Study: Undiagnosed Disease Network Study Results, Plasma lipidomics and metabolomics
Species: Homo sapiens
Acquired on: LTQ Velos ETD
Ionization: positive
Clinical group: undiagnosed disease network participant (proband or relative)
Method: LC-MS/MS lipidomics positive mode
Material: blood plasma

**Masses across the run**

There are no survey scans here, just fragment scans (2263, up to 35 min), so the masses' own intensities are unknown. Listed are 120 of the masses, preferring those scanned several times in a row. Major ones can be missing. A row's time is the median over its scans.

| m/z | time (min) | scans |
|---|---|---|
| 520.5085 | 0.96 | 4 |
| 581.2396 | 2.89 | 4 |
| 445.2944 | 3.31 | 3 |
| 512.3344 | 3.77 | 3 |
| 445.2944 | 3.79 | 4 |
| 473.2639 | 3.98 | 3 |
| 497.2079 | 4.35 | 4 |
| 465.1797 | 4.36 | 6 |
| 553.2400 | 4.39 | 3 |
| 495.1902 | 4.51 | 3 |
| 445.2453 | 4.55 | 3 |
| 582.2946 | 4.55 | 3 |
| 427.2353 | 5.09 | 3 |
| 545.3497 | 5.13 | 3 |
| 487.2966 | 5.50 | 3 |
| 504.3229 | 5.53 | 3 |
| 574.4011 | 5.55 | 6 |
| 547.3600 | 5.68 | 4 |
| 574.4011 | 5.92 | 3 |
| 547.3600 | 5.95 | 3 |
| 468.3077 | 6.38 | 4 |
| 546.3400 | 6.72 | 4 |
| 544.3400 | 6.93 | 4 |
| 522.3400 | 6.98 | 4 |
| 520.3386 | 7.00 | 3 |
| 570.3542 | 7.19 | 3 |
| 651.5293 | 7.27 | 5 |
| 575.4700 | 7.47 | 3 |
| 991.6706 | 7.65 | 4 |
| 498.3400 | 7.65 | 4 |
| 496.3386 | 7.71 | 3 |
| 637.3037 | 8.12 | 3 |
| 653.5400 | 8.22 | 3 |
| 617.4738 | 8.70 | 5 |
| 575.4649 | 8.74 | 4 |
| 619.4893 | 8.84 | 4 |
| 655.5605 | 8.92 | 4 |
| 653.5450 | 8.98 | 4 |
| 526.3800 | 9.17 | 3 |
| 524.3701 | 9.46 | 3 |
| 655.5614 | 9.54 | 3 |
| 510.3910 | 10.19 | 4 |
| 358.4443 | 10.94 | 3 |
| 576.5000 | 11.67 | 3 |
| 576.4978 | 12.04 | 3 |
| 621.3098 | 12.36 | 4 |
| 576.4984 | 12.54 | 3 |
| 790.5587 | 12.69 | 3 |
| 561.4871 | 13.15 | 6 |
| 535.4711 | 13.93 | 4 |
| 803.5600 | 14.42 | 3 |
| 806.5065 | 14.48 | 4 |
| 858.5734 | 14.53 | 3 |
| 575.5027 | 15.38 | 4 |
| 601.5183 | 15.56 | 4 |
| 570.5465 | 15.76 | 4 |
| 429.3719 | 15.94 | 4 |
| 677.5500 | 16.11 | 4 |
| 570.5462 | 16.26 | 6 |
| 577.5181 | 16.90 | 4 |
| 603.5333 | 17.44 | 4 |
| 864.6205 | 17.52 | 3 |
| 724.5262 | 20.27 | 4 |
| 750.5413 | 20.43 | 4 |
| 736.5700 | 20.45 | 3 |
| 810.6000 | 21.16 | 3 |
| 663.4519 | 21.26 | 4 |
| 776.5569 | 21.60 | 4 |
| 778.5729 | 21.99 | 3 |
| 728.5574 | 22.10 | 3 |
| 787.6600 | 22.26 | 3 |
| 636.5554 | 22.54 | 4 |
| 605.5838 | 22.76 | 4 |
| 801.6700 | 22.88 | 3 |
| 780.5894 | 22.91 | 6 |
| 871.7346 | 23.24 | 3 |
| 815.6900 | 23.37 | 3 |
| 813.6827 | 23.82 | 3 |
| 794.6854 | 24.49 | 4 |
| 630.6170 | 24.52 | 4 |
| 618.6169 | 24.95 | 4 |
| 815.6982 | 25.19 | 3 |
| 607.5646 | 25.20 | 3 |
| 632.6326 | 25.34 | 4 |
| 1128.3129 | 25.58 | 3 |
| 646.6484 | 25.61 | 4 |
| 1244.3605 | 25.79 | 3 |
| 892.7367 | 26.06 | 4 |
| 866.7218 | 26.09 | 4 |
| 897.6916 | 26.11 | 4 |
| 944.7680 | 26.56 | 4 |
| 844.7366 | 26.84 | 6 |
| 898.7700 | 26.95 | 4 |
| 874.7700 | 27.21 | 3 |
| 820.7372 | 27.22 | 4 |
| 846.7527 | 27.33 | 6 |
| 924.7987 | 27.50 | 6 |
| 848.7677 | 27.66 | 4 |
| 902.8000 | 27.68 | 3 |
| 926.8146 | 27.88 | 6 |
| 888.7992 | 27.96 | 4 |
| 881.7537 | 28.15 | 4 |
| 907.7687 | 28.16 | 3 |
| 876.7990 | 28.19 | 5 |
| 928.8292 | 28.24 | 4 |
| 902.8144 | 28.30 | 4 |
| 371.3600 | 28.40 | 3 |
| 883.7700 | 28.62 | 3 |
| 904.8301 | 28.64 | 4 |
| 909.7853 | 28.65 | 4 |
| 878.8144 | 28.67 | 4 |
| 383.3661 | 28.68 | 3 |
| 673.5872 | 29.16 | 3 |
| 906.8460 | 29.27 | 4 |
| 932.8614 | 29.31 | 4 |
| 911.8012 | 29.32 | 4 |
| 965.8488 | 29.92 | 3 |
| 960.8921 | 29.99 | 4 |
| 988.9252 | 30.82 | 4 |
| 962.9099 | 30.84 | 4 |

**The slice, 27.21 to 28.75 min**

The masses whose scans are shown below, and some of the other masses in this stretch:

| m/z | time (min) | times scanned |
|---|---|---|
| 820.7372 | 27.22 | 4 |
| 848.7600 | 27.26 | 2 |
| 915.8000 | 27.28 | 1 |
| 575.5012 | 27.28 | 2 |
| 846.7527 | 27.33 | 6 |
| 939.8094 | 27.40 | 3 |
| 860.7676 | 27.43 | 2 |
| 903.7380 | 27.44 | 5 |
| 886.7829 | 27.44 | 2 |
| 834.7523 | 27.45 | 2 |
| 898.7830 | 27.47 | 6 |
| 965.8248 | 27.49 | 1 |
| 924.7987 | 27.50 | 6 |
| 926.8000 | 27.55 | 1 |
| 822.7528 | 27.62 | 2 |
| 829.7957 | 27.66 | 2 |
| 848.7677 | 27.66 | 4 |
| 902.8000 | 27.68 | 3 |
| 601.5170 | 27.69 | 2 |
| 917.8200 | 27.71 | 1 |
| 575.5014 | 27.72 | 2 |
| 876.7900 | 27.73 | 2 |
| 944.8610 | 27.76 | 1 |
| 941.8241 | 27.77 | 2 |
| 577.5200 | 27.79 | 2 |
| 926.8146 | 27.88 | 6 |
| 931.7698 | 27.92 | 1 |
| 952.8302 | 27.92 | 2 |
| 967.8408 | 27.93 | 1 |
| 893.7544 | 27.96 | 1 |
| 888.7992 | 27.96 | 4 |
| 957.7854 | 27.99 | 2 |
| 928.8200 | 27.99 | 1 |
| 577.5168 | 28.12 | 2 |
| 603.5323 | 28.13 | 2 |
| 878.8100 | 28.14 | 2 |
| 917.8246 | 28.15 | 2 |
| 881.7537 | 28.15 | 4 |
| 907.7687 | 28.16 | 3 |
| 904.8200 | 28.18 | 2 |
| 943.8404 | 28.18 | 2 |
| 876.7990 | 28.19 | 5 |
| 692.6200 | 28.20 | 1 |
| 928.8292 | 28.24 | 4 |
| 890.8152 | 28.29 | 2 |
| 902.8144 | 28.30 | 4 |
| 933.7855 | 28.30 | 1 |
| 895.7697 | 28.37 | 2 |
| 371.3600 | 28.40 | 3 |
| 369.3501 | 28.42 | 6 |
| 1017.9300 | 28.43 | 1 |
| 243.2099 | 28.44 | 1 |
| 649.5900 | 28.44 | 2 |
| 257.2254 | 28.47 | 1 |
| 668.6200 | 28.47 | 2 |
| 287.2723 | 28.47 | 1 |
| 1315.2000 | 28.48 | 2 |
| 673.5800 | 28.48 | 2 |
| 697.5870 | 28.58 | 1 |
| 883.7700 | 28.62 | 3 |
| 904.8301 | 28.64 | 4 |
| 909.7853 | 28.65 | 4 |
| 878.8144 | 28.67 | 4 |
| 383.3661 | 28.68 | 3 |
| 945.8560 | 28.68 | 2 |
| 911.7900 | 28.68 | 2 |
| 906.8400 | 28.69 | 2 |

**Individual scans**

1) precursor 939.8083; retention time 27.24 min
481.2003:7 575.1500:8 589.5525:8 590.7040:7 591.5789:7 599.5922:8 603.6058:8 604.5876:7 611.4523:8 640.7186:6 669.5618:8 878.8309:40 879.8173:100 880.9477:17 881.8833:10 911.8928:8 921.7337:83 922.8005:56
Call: Ion formula probably C59H107N2O6+. Another ion of the same compound would help confirm this.

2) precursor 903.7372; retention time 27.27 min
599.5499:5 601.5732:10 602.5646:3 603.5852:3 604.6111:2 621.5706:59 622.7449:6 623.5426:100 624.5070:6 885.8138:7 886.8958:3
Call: Ion formula probably C57H100NaO6+. Another ion of the same compound would help confirm this.

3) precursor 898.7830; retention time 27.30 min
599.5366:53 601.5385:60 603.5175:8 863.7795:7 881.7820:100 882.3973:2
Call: Ion formula probably C57H104NO6+.
Peaks:
- m/z 601.5385 C36H73O6+
- m/z 881.7820 C57H103NO5+•

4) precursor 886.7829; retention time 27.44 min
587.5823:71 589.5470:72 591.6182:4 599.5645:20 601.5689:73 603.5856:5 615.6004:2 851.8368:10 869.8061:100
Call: The ion is C56H104NO6+. A better scan would help confirm this.

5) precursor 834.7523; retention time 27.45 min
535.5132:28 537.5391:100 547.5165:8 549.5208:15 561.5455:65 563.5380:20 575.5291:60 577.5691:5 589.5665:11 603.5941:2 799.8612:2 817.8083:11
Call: Ion formula probably C52H100NO6+.

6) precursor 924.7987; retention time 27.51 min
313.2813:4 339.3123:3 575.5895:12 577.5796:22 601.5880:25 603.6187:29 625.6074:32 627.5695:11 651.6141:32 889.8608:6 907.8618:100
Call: Ion formula probably C59H106NO6+.

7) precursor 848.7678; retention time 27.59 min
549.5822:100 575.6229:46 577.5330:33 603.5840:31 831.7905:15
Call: Ion formula probably C53H102NO6+.

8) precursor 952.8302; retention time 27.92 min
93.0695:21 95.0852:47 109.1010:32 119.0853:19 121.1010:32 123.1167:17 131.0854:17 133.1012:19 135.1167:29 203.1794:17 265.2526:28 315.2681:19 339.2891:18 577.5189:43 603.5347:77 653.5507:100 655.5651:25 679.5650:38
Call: Lipid: TG 58:6 (C61H106O6, [M+NH4]+).
Peaks:
- m/z 93.0695 C7H9+
- m/z 95.0852 C7H11+
- m/z 109.1010 C8H13+
- m/z 119.0853 C9H11+
- m/z 121.1010 C9H13+
- m/z 123.1167 C9H15+
- m/z 131.0854 C10H11+
- m/z 133.1012 C10H13+
- m/z 135.1167 C10H15+
- m/z 203.1794 C15H23+
- m/z 265.2526 C18H33O+
- m/z 315.2681 C22H35O+
- m/z 339.2891 C21H39O3+
- m/z 577.5189 C37H69O4+
- m/z 603.5347 C39H71O4+
- m/z 653.5507 C43H73O4+
- m/z 655.5651 C43H75O4+
- m/z 679.5650 C45H75O4+

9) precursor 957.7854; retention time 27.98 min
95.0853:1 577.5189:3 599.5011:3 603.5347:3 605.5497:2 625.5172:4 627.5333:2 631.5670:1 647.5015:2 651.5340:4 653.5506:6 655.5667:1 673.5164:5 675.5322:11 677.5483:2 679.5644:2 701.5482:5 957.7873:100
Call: Appears at about the same time as scan 8, and the two masses fit one molecule, C61H106O6, as [M+NH4]+ there and [M+Na]+ here. The ion is then C61H106NaO6+.
Peaks:
- m/z 95.0853 C7H11+
- m/z 577.5189 C37H69O4+
- m/z 603.5347 C39H71O4+
- m/z 605.5497 C39H73O4+
- m/z 631.5670 C41H75O4+
- m/z 653.5506 C43H73O4+
- m/z 655.5667 C43H75O4+
- m/z 673.5164 C43H70NaO4+
- m/z 701.5482 C45H74NaO4+
- m/z 957.7873 C61H106NaO6+ (precursor)

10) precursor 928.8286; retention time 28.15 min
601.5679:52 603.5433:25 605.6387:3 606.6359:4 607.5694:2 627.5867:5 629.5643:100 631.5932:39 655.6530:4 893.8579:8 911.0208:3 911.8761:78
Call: Ion formula probably C59H110NO6+.

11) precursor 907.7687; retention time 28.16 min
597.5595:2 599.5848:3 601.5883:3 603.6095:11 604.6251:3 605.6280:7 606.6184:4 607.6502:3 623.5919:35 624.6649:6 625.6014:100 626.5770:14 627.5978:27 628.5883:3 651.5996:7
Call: The ion is C57H104NaO6+. A better scan would help confirm this.

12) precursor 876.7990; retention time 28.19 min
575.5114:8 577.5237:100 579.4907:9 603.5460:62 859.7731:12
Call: The ion is C55H106NO6+. A better scan would help confirm this.

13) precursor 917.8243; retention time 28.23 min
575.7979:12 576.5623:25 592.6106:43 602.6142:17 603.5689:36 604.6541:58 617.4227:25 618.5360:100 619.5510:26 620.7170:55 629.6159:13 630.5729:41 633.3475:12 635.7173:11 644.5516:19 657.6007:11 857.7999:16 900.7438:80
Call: Ion formula probably C57H109N2O6+. Another ion of the same compound would help confirm this.

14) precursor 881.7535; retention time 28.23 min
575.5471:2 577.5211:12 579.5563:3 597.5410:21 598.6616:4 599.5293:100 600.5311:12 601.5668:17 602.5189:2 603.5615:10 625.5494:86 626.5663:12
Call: The ion is C55H102NaO6+. A better scan would help confirm this.

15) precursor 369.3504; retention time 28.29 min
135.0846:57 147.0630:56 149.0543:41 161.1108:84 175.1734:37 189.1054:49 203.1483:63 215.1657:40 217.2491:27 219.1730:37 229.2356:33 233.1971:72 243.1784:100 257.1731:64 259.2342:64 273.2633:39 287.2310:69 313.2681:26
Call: Ion formula probably C27H45+. A better scan would help confirm this. Some main peaks are unassigned, so the spectrum may be mixed.

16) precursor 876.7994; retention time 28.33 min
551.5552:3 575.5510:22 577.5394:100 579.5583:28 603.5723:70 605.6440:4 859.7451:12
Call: Ion formula probably C55H106NO6+. A better scan would help confirm this.

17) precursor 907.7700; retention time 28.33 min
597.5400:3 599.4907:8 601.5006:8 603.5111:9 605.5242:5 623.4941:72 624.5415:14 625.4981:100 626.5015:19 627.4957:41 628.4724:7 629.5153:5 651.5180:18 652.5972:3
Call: The ion is C54H103N2O8+. A better scan would help confirm this.

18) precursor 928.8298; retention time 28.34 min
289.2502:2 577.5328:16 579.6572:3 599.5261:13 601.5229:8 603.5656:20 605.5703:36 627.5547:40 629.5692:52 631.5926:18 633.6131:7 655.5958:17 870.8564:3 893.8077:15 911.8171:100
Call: Ion formula probably C59H110NO6+.

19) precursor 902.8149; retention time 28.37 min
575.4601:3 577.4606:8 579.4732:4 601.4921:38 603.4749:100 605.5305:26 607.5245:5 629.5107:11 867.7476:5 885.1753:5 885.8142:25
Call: The ion is C57H108NO6+. Some main peaks are unassigned, so the spectrum may be mixed.

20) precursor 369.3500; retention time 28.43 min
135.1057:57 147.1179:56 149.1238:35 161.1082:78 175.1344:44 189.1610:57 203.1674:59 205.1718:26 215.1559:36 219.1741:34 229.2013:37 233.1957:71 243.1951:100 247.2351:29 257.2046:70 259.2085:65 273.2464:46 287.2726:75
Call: Ion formula probably C27H45+. A better scan would help confirm this. Some main peaks are unassigned, so the spectrum may be mixed.

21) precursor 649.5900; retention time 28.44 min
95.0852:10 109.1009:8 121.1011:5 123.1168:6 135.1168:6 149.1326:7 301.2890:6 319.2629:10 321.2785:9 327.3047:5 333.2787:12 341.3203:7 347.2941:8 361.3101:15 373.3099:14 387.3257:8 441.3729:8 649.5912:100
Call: Ion formula probably C45H77O2+.
Peaks:
- m/z 95.0852 C7H11+
- m/z 109.1009 C8H13+
- m/z 121.1011 C9H13+
- m/z 123.1168 C9H15+
- m/z 135.1168 C10H15+
- m/z 149.1326 C11H17+
- m/z 301.2890 C22H37+
- m/z 319.2629 C21H35O2+
- m/z 321.2785 C21H37O2+
- m/z 327.3047 C24H39+
- m/z 333.2787 C22H37O2+
- m/z 341.3203 C25H41+
- m/z 347.2941 C23H39O2+
- m/z 361.3101 C24H41O2+
- m/z 373.3099 C25H41O2+
- m/z 387.3257 C26H43O2+
- m/z 441.3729 C30H49O2+
- m/z 649.5912 C45H77O2+ (precursor)

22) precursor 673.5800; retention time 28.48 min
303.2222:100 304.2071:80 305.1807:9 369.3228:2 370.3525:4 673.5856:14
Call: Ion formula probably C45H76NaO2+. What was isolated is the M+2 isotope of that ion.

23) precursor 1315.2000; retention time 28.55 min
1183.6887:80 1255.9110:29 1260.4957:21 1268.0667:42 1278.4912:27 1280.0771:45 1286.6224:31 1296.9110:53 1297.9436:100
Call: Ion formula probably C90H156NO4+. Another ion of the same compound would help confirm this.

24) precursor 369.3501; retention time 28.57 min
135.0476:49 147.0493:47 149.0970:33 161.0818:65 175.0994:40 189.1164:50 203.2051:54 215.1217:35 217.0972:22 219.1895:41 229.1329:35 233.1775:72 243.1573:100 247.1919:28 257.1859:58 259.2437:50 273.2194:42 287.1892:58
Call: The ion is C27H45+. A better scan would help confirm this. Some main peaks are unassigned, so the spectrum may be mixed.

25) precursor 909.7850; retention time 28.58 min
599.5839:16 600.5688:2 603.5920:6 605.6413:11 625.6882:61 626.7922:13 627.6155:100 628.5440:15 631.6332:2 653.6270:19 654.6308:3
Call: The ion is C57H106NaO6+. A better scan would help confirm this.

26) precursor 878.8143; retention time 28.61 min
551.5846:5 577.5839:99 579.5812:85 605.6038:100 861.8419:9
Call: The ion is C55H108NO6+. A better scan would help confirm this.

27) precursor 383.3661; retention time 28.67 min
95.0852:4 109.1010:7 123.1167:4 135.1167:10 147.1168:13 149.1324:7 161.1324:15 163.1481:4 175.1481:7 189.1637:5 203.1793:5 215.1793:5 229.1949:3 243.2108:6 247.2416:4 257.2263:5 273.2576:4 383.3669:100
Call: The ion is C28H47+.
Peaks:
- m/z 95.0852 C7H11+
- m/z 109.1010 C8H13+
- m/z 123.1167 C9H15+
- m/z 135.1167 C10H15+
- m/z 147.1168 C11H15+
- m/z 149.1324 C11H17+
- m/z 161.1324 C12H17+
- m/z 163.1481 C12H19+
- m/z 175.1481 C13H19+
- m/z 189.1637 C14H21+
- m/z 203.1793 C15H23+
- m/z 215.1793 C16H23+
- m/z 229.1949 C17H25+
- m/z 243.2108 C18H27+
- m/z 247.2416 C18H31+
- m/z 257.2263 C19H29+
- m/z 273.2576 C20H33+
- m/z 383.3669 C28H47+ (precursor)

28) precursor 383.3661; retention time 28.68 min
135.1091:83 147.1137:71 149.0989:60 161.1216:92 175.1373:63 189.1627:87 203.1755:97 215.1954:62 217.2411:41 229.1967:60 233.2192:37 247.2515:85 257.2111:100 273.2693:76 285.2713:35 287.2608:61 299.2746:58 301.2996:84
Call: The ion is C28H47+. A better scan would help confirm this. Some main peaks are unassigned, so the spectrum may be mixed.

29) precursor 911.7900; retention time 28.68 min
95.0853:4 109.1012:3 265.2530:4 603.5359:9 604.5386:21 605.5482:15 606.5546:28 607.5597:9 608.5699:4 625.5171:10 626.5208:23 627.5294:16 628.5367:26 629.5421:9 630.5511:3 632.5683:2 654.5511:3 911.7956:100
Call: Ion formula probably C57H106NaO6+. What was isolated is the M+2 isotope of that ion.

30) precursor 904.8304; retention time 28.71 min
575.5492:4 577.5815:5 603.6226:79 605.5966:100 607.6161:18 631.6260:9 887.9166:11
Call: Ion formula probably C57H110NO6+.

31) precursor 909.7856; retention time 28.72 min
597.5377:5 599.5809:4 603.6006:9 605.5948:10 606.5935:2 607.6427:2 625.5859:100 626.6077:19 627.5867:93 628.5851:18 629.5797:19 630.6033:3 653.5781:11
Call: The ion is C57H106NaO6+. A better scan would help confirm this.

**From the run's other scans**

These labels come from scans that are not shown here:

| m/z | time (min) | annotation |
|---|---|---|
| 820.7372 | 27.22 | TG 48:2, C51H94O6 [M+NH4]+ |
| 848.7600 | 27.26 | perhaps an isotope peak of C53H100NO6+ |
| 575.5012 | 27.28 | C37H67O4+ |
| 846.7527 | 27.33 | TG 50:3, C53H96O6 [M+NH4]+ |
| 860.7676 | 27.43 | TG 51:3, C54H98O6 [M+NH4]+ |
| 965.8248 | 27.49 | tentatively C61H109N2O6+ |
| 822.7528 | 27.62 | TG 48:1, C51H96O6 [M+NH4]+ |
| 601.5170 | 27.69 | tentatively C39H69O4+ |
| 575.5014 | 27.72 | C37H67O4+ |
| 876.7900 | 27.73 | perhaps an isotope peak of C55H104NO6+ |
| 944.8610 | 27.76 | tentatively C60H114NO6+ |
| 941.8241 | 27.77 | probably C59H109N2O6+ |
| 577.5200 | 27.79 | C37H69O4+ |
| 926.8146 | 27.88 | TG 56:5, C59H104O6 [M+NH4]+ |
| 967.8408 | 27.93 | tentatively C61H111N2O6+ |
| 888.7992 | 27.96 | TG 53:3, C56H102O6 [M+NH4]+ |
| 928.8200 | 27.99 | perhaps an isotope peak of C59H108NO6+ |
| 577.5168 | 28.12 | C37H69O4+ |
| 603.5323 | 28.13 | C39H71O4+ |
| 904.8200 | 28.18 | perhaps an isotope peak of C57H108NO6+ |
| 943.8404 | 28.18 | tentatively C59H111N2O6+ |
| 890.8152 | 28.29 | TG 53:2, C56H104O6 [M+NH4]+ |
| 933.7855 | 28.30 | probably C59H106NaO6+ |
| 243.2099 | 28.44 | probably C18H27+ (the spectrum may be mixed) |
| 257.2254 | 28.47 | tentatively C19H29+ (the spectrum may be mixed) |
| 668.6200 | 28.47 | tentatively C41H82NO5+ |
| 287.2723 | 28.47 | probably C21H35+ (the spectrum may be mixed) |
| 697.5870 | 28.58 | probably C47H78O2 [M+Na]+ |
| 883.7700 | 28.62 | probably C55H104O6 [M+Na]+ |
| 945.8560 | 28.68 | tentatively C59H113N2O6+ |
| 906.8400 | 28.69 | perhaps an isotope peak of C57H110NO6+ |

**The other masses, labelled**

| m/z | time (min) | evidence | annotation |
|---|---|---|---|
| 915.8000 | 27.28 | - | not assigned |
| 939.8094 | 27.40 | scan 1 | tentatively C59H107N2O6+ |
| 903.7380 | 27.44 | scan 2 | tentatively C57H100NaO6+ |
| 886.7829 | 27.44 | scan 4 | probably C56H104NO6+ |
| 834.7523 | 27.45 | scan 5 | tentatively C52H100NO6+ |
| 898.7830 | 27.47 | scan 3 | tentatively C57H104NO6+ |
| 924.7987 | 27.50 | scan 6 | tentatively C59H106NO6+ |
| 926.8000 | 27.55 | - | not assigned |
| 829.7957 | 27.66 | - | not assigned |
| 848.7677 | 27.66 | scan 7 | tentatively C53H102NO6+ |
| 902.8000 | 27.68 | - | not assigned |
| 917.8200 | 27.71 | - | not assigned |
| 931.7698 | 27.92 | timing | probably [M+Na]+ of the molecule that gives 926.8146 (TG 56:5) |
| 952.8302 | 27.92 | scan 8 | TG 58:6, C61H106O6 [M+NH4]+ |
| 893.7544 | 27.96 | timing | probably [M+Na]+ of the molecule that gives 888.7992 (TG 53:3) |
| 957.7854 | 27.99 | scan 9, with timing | probably [M+Na]+ of the molecule that gives 952.8302 (TG 58:6) |
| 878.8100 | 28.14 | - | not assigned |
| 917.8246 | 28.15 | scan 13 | tentatively C57H109N2O6+ |
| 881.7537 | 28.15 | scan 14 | probably C55H102NaO6+ |
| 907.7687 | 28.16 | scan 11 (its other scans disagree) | probably C57H104NaO6+ |
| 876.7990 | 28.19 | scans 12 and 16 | probably C55H106NO6+ |
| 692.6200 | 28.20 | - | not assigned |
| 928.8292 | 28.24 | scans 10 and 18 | tentatively C59H110NO6+ |
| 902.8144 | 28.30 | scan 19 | probably C57H108NO6+ (the spectrum may be mixed) |
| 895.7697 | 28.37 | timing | probably [M+Na]+ of the molecule that gives 890.8152 (TG 53:2) |
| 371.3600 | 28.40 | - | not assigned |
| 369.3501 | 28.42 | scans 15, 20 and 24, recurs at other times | tentatively C27H45+ (the spectrum may be mixed) (perhaps background, or a peak's tail) |
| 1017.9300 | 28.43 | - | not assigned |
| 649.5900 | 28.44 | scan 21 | tentatively C45H77O2+ |
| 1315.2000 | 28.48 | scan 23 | tentatively C90H156NO4+ |
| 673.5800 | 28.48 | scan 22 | perhaps an isotope peak of C45H76NaO2+ |
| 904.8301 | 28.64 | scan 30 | tentatively C57H110NO6+ |
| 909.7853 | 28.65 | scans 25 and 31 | probably C57H106NaO6+ |
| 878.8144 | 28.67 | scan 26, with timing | probably [M+NH4]+ of the molecule that gives 883.7700 (C55H104O6) |
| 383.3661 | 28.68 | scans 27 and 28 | C28H47+ |
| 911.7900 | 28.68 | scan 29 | perhaps an isotope peak of C57H106NaO6+ |

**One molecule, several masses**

- At 27.88 min, 2 masses probably come from one molecule, TG 56:5 (C59H104O6): 926.8146 [M+NH4]+ and 931.7698 [M+Na]+.
- At 27.92 min, 2 masses probably come from one molecule, TG 58:6 (C61H106O6): 952.8302 [M+NH4]+ and 957.7854 [M+Na]+.
- At 27.96 min, 2 masses probably come from one molecule, TG 53:3 (C56H102O6): 888.7992 [M+NH4]+ and 893.7544 [M+Na]+.
- At 28.29 min, 2 masses probably come from one molecule, TG 53:2 (C56H104O6): 890.8152 [M+NH4]+ and 895.7697 [M+Na]+.
- At 28.62 min, 2 masses probably come from one molecule, C55H104O6: 883.7700 [M+Na]+ and 878.8144 [M+NH4]+.